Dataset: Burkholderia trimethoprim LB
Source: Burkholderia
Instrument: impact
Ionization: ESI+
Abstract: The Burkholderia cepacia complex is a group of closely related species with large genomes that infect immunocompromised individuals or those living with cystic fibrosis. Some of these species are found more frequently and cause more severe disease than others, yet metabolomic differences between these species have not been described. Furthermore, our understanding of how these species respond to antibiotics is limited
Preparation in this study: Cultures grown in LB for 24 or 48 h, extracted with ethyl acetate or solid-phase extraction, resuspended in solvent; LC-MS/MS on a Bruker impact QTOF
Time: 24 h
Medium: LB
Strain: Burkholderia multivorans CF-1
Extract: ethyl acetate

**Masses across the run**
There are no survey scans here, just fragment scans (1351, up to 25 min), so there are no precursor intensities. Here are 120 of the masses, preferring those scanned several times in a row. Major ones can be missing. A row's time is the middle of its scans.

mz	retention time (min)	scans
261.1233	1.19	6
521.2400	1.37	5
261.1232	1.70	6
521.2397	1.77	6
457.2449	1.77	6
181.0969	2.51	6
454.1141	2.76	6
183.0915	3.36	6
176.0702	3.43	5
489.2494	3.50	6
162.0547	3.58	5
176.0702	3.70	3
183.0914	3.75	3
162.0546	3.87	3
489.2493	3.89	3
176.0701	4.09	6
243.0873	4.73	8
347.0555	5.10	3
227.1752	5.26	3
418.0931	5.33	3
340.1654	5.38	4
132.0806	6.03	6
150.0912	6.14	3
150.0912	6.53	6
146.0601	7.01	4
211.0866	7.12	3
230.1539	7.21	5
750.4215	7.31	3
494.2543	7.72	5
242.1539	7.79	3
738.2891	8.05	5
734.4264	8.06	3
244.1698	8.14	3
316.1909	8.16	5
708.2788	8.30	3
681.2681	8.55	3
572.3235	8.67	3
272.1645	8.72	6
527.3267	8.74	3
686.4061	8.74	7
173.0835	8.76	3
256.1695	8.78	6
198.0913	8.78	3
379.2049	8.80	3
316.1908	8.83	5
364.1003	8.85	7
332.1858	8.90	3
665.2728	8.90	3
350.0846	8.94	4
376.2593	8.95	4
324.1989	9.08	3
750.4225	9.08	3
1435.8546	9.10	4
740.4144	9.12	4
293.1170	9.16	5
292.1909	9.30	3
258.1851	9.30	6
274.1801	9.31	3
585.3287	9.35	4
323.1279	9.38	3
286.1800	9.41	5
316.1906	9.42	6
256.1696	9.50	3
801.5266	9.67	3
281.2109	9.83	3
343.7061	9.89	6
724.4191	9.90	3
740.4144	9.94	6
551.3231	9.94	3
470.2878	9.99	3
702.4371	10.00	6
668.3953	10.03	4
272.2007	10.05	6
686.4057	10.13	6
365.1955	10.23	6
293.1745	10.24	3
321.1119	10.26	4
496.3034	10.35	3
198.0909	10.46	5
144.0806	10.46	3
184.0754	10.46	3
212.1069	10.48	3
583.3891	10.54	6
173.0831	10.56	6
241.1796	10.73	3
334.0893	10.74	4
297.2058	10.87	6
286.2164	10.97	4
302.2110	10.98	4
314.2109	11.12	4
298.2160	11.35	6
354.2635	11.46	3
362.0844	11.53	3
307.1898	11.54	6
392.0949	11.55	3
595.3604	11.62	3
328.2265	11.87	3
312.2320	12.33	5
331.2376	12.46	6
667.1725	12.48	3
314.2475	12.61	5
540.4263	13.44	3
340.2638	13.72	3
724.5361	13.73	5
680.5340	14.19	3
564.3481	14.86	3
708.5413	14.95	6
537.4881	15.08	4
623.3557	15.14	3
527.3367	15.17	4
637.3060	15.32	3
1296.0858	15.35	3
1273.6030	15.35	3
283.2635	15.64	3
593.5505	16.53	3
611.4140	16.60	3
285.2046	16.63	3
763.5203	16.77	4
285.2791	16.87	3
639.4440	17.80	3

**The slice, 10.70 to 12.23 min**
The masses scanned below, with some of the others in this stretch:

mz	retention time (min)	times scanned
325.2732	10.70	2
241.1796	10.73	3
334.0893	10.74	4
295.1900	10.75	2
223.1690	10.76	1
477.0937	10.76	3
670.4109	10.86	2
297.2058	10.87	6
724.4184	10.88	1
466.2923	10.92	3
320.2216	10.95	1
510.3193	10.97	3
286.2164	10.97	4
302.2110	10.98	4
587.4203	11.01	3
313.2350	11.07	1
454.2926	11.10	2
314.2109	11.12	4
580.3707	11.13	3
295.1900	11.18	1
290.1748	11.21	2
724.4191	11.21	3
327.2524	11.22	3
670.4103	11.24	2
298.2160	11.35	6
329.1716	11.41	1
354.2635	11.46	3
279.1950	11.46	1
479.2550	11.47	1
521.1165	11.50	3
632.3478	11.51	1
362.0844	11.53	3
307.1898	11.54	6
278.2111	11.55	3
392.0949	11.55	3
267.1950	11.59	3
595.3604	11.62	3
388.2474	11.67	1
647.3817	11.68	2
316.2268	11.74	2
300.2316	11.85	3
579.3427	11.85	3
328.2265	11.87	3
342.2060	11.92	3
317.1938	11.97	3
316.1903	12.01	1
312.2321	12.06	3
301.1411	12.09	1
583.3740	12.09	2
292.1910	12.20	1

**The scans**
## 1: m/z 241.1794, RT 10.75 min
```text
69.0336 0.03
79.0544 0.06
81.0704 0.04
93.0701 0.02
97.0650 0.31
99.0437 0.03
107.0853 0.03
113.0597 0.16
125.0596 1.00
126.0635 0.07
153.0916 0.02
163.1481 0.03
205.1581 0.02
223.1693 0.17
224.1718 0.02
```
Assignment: Composition C14H25O3+; not identified further.
Peak assignments:
223.1693 = C14H23O2+ loss of H2O
125.0596 = C7H9O2+ loss of C7H16O
113.0597 = C6H9O2+ loss of C8H16O
97.0650 = C6H9O+ loss of C8H16O2
81.0704 = C6H9+ loss of C8H16O3
79.0544 = C6H7+ loss of C8H18O3

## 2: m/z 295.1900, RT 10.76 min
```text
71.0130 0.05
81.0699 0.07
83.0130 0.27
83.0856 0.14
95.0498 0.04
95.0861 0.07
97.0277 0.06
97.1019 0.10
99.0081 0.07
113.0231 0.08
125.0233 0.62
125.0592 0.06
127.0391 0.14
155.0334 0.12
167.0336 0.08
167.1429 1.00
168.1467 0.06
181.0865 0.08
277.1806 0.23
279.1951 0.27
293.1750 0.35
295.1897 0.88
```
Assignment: Composition C17H27O4+; not identified further.
Peak assignments:
295.1897 = C17H27O4+ precursor
277.1806 = C17H25O3+ loss of H2O
181.0865 = C10H13O3+ loss of C7H14O
167.1429 = C11H19O+ loss of C6H8O3
167.0336 = C8H7O4+ loss of C9H20
155.0334 = C7H7O4+ loss of C10H20
127.0391 = C6H7O3+ loss of C11H20O
125.0592 = C7H9O2+ loss of C10H18O2
125.0233 = C6H5O3+ loss of C11H22O
113.0231 = C5H5O3+ loss of C12H22O
99.0081 = C4H3O3+ loss of C13H24O
97.1019 = C7H13+ loss of C10H14O4
97.0277 = C5H5O2+ loss of C12H22O2
95.0861 = C7H11+
95.0498 = C6H7O+
83.0856 = C6H11+
83.0130 = C4H3O2+
81.0699 = C6H9+
71.0130 = C3H3O2+

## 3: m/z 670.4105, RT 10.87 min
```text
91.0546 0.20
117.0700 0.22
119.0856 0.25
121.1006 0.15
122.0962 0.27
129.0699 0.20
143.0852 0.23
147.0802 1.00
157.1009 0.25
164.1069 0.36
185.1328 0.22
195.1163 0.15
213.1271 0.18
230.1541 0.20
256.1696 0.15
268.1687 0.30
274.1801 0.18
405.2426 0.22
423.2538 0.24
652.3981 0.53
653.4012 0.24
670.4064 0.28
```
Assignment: Neutral losses: H2O to 652.3981. Formula candidates: C42H56NO6+ 0.75. Assuming C42H56NO6+: fragments: 652.3981 C42H54NO5+, 423.2538 C27H35O4+, 405.2426 C27H33O3+, 274.1801 C17H24NO2+, 268.1687 C18H22NO+, 256.1696 C17H22NO+, 230.1541 C15H20NO+, 213.1271 C15H17O+, 195.1163 C15H15+, 185.1328 C14H17+, 164.1069 C10H14NO+, 157.1009 C12H13+, 147.0802 C10H11O+, 143.0852 C11H11+, 129.0699 C10H9+, 122.0962 C8H12N+, 121.1006 C9H13+, 119.0856 C9H11+, 117.0700 C9H9+, 91.0546 C7H7+. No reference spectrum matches.

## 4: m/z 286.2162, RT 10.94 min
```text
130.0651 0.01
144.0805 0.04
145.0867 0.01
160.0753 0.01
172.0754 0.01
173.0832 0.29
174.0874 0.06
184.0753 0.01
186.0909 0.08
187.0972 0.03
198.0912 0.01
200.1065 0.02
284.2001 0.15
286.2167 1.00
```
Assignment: Composition C19H28NO+; not identified further.
Peak assignments:
286.2167 = C19H28NO+ precursor
200.1065 = C13H14NO+ loss of C6H14
186.0909 = C12H12NO+ loss of C7H16
173.0832 = C11H11NO+•
144.0805 = C10H10N+ loss of C9H18O

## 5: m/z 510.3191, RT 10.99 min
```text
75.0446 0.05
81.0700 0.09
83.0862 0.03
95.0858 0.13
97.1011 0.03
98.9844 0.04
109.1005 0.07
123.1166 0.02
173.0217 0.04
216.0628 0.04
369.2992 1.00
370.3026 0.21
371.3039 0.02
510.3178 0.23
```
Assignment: Composition C24H49NO8P+; not identified further. Class: Glycerophospholipids.
Peak assignments:
510.3178 = C24H49NO8P+ precursor
369.2992 = C22H41O4+ loss of C2H8NO4P
109.1005 = C8H13+
98.9844 = H4O4P+
95.0858 = C7H11+
81.0700 = C6H9+
75.0446 = C3H7O2+

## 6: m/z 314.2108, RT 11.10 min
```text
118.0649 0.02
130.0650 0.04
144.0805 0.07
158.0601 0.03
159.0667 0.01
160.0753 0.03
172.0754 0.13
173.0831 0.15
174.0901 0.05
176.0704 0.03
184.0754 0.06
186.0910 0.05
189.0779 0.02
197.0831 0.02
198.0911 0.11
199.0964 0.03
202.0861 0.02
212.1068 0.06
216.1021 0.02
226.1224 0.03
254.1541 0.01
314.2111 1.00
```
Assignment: Formula C20H27NO2 ([M+H]+), rings plus double bonds: 8. No structure assigned.
Peak assignments:
314.2111 = C20H28NO2+ precursor
254.1541 = C17H20NO+ loss of C3H8O
226.1224 = C15H16NO+ loss of C5H12O
216.1021 = C13H14NO2+ loss of C7H14
212.1068 = C14H14NO+ loss of C6H14O
202.0861 = C12H12NO2+ loss of C8H16
198.0911 = C13H12NO+ loss of C7H16O
197.0831 = C13H11NO+•
189.0779 = C11H11NO2+•
186.0910 = C12H12NO+ loss of C8H16O
184.0754 = C12H10NO+ loss of C8H18O
176.0704 = C10H10NO2+ loss of C10H18
173.0831 = C11H11NO+•
172.0754 = C11H10NO+ loss of C9H18O
160.0753 = C10H10NO+ loss of C10H18O
158.0601 = C10H8NO+ loss of C10H20O
144.0805 = C10H10N+ loss of C10H18O2
130.0650 = C9H8N+ loss of C11H20O2
118.0649 = C8H8N+ loss of C12H20O2

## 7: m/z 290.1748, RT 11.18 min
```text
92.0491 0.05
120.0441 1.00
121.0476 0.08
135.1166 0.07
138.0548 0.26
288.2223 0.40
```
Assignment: Composition C17H24NO3+; not identified further.
Peak assignments:
138.0548 = C7H8NO2+ loss of C10H16O
135.1166 = C10H15+ loss of C7H9NO3
120.0441 = C7H6NO+ loss of C10H18O2
92.0491 = C6H6N+ loss of C11H18O3

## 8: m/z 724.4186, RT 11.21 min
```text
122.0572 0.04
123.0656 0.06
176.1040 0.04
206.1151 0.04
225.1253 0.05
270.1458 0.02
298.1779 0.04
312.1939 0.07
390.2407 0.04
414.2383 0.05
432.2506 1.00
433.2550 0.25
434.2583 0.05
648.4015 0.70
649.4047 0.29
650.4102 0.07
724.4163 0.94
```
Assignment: Formula candidates: C43H59NNaO7+ 0.14. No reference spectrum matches.

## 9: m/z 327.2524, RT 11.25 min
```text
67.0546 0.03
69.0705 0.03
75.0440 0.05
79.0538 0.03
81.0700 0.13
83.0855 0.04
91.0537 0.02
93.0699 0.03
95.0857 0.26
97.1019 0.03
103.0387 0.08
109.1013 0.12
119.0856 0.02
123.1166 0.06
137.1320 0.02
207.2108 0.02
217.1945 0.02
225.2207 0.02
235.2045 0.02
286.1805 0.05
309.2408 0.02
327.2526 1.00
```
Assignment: Composition C19H35O4+; not identified further.
Peak assignments:
327.2526 = C19H35O4+ precursor
235.2045 = C16H27O+ loss of C3H8O3
225.2207 = C15H29O+ loss of C4H6O3
217.1945 = C16H25+
207.2108 = C15H27+ loss of C4H8O4
137.1320 = C10H17+ loss of C9H18O4
123.1166 = C9H15+
119.0856 = C9H11+
109.1013 = C8H13+
103.0387 = C4H7O3+
97.1019 = C7H13+
95.0857 = C7H11+
93.0699 = C7H9+
91.0537 = C7H7+
83.0855 = C6H11+
81.0700 = C6H9+
79.0538 = C6H7+
75.0440 = C3H7O2+
69.0705 = C5H9+
67.0546 = C5H7+

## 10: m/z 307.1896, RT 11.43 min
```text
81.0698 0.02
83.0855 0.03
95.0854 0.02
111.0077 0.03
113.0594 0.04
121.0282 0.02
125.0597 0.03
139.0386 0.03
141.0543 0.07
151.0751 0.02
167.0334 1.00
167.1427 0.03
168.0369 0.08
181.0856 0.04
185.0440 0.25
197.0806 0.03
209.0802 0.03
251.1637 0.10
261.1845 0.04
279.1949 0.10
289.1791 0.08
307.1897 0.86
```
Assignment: Composition C18H27O4+; not identified further.
Peak assignments:
307.1897 = C18H27O4+ precursor
289.1791 = C18H25O3+ loss of H2O
279.1949 = C17H27O3+ loss of CO
261.1845 = C17H25O2+ loss of CH2O2
251.1637 = C15H23O3+ loss of C3H4O
181.0856 = C10H13O3+ loss of C8H14O
167.0334 = C8H7O4+ loss of C10H20
141.0543 = C7H9O3+ loss of C11H18O

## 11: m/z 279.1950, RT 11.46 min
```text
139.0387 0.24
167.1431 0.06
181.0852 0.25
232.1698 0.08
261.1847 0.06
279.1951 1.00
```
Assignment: Composition C17H27O3+; not identified further.
Peak assignments:
279.1951 = C17H27O3+ precursor
261.1847 = C17H25O2+ loss of H2O
181.0852 = C10H13O3+ loss of C7H14
167.1431 = C11H19O+ loss of C6H8O2
139.0387 = C7H7O3+ loss of C10H20

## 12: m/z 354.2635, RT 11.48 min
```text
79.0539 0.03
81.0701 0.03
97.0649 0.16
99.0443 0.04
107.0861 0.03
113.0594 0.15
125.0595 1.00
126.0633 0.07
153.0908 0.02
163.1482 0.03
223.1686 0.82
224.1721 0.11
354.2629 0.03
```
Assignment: Composition C20H36NO4+; not identified further.
Peak assignments:
354.2629 = C20H36NO4+ precursor
223.1686 = C14H23O2+ loss of C6H13NO2
125.0595 = C7H9O2+
113.0594 = C6H9O2+
97.0649 = C6H9O+

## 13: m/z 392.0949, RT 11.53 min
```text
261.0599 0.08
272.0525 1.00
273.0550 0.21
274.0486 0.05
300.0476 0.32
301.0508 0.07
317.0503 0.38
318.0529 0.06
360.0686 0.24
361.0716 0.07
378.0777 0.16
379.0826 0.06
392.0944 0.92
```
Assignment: Tentative composition C22H18NO4S+.
Structure candidates for C22H17NO4S [M+H]+, most likely first:
COC(=O)C(C(=O)OC)c1cc2ccccc2cc1-c1nc2ccccc2s1 (0.09)
dimethyl 1-dibenzothiophen-3-ylazepine-2,3-dicarboxylate, COC(=O)C1=C(C(=O)OC)N(c2ccc3c(c2)sc2ccccc23)C=CC=C1 (0.08)
not listed (0.83)
Peak assignments:
392.0944 = C22H18NO4S+ precursor
378.0777 = C21H16NO4S+ loss of CH2
360.0686 = C21H14NO3S+ loss of CH4O
317.0503 = C19H11NO2S+•
300.0476 = C19H10NOS+ loss of C3H8O3
272.0525 = C18H10NS+ loss of C4H8O4

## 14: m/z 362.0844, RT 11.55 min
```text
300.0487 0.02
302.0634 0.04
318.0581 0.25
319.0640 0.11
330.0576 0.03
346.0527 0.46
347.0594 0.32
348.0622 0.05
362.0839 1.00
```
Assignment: Likely formula C21H15NO3S ([M+H]+, ion C21H16NO3S+).
Peak assignments:
362.0839 = C21H16NO3S+ precursor
347.0594 = C20H13NO3S+•
346.0527 = C20H12NO3S+ loss of CH4
330.0576 = C20H12NO2S+ loss of CH4O
318.0581 = C19H12NO2S+ loss of C2H4O
302.0634 = C19H12NOS+ loss of C2H4O2
300.0487 = C19H10NOS+ loss of C2H6O2

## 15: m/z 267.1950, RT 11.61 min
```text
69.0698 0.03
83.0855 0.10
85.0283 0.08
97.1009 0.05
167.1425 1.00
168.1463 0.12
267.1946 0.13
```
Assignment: Composition C16H27O3+; not identified further.
Peak assignments:
267.1946 = C16H27O3+ precursor
167.1425 = C11H19O+ loss of C5H8O2
97.1009 = C7H13+ loss of C9H14O3
85.0283 = C4H5O2+ loss of C12H22O
83.0855 = C6H11+ loss of C10H16O3

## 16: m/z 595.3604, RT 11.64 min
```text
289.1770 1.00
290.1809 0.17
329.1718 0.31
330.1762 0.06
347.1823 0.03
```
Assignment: Likely formula C34H52O7 ([M+Na]+, ion C34H52NaO7+).
Structure candidates for C34H52O7 [M+Na]+, most likely first:
CCCC(O)CCCCCCCc1cc(O)cc(O)c1C(=O)OC(CCC)CCCCCCc1cc(O)cc(O)c1 (in silico) (0.12)
not listed (0.88)
Peak assignments:
329.1718 = C18H26NaO4+
289.1770 = C16H26NaO3+

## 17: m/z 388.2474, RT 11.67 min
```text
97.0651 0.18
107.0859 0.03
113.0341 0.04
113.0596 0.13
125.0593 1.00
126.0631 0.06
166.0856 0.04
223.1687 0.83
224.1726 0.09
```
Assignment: Tentative composition C23H34NO4+.
Peak assignments:
223.1687 = C14H23O2+ loss of C9H11NO2
166.0856 = C9H12NO2+
125.0593 = C7H9O2+
113.0596 = C6H9O2+
97.0651 = C6H9O+

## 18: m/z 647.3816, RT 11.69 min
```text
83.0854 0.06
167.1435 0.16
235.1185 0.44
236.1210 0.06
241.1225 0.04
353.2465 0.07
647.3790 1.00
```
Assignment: Low-mass fragments fit 167.1435 C11H19O+, 83.0854 C6H11+. No confident formula. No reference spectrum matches.

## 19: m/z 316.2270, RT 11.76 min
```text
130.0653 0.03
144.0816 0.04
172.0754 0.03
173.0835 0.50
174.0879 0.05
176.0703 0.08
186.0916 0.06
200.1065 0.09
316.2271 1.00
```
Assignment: Likely formula C20H29NO2 ([M+H]+, ion C20H30NO2+).
Structure candidates for C20H29NO2 [M+H]+, most likely first:
2-decyl-1-hydroxy-3-methylquinolin-4-one, CCCCCCCCCCc1c(C)c(=O)c2ccccc2n1O (0.13)
3-decyl-1-hydroxy-2-methylquinolin-4-one, CCCCCCCCCCc1c(C)n(O)c2ccccc2c1=O (0.07)
1-methoxy-3-methyl-2-nonylquinolin-4-one, CCCCCCCCCc1c(C)c(=O)c2ccccc2n1OC (0.06)
not listed (0.74)
Peak assignments:
316.2271 = C20H30NO2+ precursor
200.1065 = C13H14NO+ loss of C7H16O
186.0916 = C12H12NO+ loss of C8H18O
176.0703 = C10H10NO2+ loss of C10H20
173.0835 = C11H11NO+•
172.0754 = C11H10NO+ loss of C9H20O
144.0816 = C10H10N+ loss of C10H20O2
130.0653 = C9H8N+ loss of C11H22O2

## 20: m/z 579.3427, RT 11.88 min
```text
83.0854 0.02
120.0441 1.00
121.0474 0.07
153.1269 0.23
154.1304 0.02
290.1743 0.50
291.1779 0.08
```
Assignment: Tentative composition C34H47N2O6+.
Peak assignments:
290.1743 = C17H24NO3+
153.1269 = C10H17O+
120.0441 = C7H6NO+

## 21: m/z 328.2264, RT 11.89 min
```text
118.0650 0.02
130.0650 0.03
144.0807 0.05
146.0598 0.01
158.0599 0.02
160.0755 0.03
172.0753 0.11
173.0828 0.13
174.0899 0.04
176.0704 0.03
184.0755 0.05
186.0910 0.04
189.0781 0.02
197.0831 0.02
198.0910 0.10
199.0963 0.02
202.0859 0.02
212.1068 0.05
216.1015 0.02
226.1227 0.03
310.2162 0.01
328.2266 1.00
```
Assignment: Ion C21H30NO2+; neutral C21H29NO2, RDBE 8; structure open.
Peak assignments:
328.2266 = C21H30NO2+ precursor
310.2162 = C21H28NO+ loss of H2O
226.1227 = C15H16NO+ loss of C6H14O
216.1015 = C13H14NO2+ loss of C8H16
212.1068 = C14H14NO+ loss of C7H16O
202.0859 = C12H12NO2+ loss of C9H18
198.0910 = C13H12NO+ loss of C8H18O
197.0831 = C13H11NO+•
189.0781 = C11H11NO2+•
186.0910 = C12H12NO+ loss of C9H18O
184.0755 = C12H10NO+ loss of C9H20O
176.0704 = C10H10NO2+ loss of C11H20
173.0828 = C11H11NO+•
172.0753 = C11H10NO+ loss of C10H20O
160.0755 = C10H10NO+ loss of C11H20O
158.0599 = C10H8NO+ loss of C11H22O
146.0598 = C9H8NO+ loss of C12H22O
144.0807 = C10H10N+ loss of C11H20O2
130.0650 = C9H8N+ loss of C12H22O2
118.0650 = C8H8N+

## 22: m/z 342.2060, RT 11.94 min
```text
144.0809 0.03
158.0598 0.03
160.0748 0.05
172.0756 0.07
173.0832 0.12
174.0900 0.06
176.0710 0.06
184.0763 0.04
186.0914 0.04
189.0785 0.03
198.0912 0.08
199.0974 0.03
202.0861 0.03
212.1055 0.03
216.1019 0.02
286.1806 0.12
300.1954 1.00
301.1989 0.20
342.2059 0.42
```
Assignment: Composition C21H28NO3+; not identified further. Class: Quinolines and derivatives.
Peak assignments:
342.2059 = C21H28NO3+ precursor
300.1954 = C19H26NO2+ loss of C2H2O
286.1806 = C18H24NO2+ loss of C3H4O
198.0912 = C13H12NO+ loss of C8H16O2
186.0914 = C12H12NO+ loss of C9H16O2
176.0710 = C10H10NO2+ loss of C11H18O
173.0832 = C11H11NO+•
172.0756 = C11H10NO+ loss of C10H18O2
160.0748 = C10H10NO+ loss of C11H18O2

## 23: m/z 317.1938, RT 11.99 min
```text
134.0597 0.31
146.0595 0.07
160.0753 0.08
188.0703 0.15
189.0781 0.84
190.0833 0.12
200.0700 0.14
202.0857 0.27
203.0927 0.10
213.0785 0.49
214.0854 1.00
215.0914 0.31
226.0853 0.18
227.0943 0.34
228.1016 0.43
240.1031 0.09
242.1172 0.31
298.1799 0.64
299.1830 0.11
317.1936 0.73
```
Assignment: Likely formula C19H25NO3 ([M+H]+, ion C19H26NO3+). Class: Quinolines and derivatives. The selected precursor is its M+1 isotope peak.

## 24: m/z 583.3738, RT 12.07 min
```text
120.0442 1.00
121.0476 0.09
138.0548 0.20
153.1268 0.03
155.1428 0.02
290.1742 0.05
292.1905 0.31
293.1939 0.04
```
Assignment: Tentative composition C34H51N2O6+.
Peak assignments:
292.1905 = C17H26NO3+
290.1742 = C17H24NO3+
138.0548 = C7H8NO2+
120.0442 = C7H6NO+

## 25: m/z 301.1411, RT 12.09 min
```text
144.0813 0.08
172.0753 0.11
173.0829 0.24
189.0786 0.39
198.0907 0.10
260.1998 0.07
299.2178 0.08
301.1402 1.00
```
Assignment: Low-mass fragments fit 144.0813 C10H10N+. No confident formula. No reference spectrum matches.

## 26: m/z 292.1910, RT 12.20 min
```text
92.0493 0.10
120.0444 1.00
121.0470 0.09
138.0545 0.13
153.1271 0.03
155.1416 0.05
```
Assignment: Likely formula C17H25NO3 ([M+H]+, ion C17H26NO3+).
Structure candidates for C17H25NO3 [M+H]+, most likely first:
2-(decanoylamino)benzoic acid, CCCCCCCCCC(=O)Nc1ccccc1C(=O)O (0.43)
not listed (0.57)
Peak assignments:
138.0545 = C7H8NO2+ loss of C10H18O
120.0444 = C7H6NO+ loss of C10H20O2
92.0493 = C6H6N+

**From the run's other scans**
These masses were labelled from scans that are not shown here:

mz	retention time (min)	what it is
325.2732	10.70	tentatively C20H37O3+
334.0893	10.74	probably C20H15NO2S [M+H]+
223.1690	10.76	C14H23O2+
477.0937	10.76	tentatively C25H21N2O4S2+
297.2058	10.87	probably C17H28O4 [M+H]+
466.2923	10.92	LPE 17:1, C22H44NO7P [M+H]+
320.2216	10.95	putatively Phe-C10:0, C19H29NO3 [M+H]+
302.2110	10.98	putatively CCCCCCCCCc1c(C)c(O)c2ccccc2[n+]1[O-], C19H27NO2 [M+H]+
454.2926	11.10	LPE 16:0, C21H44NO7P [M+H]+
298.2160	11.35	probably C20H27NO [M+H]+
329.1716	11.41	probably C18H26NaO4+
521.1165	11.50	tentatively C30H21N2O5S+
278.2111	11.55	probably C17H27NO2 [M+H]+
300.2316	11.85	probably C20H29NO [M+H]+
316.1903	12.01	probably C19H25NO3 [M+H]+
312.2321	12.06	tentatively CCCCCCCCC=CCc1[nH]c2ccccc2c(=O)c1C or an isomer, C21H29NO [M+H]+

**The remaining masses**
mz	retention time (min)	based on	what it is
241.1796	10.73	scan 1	C14H25O3+
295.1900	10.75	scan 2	C17H27O4+
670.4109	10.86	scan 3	unlabelled
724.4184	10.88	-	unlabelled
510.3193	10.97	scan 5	C24H49NO8P+
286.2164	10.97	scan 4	C19H28NO+
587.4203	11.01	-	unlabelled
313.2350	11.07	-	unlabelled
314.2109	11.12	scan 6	probably C20H27NO2 [M+H]+
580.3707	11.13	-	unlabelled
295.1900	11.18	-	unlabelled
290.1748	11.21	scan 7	C17H24NO3+
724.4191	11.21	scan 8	unlabelled
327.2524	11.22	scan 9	C19H35O4+
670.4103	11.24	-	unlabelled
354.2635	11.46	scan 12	C20H36NO4+
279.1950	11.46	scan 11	C17H27O3+
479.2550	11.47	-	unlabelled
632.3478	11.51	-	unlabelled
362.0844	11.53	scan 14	probably C21H15NO3S [M+H]+
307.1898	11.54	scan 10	C18H27O4+
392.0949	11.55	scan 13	tentatively C22H18NO4S+
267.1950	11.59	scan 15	C16H27O3+
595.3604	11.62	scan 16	probably C34H52O7 [M+Na]+
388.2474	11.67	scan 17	tentatively C23H34NO4+
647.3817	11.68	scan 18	unlabelled
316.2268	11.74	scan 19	probably C20H29NO2 [M+H]+
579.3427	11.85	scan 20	tentatively C34H47N2O6+
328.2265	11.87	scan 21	C21H30NO2+
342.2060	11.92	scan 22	C21H28NO3+
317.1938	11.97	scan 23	perhaps an isotope peak of C19H26NO3+
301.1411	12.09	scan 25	unlabelled
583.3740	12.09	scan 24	tentatively C34H51N2O6+
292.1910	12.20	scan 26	probably C17H25NO3 [M+H]+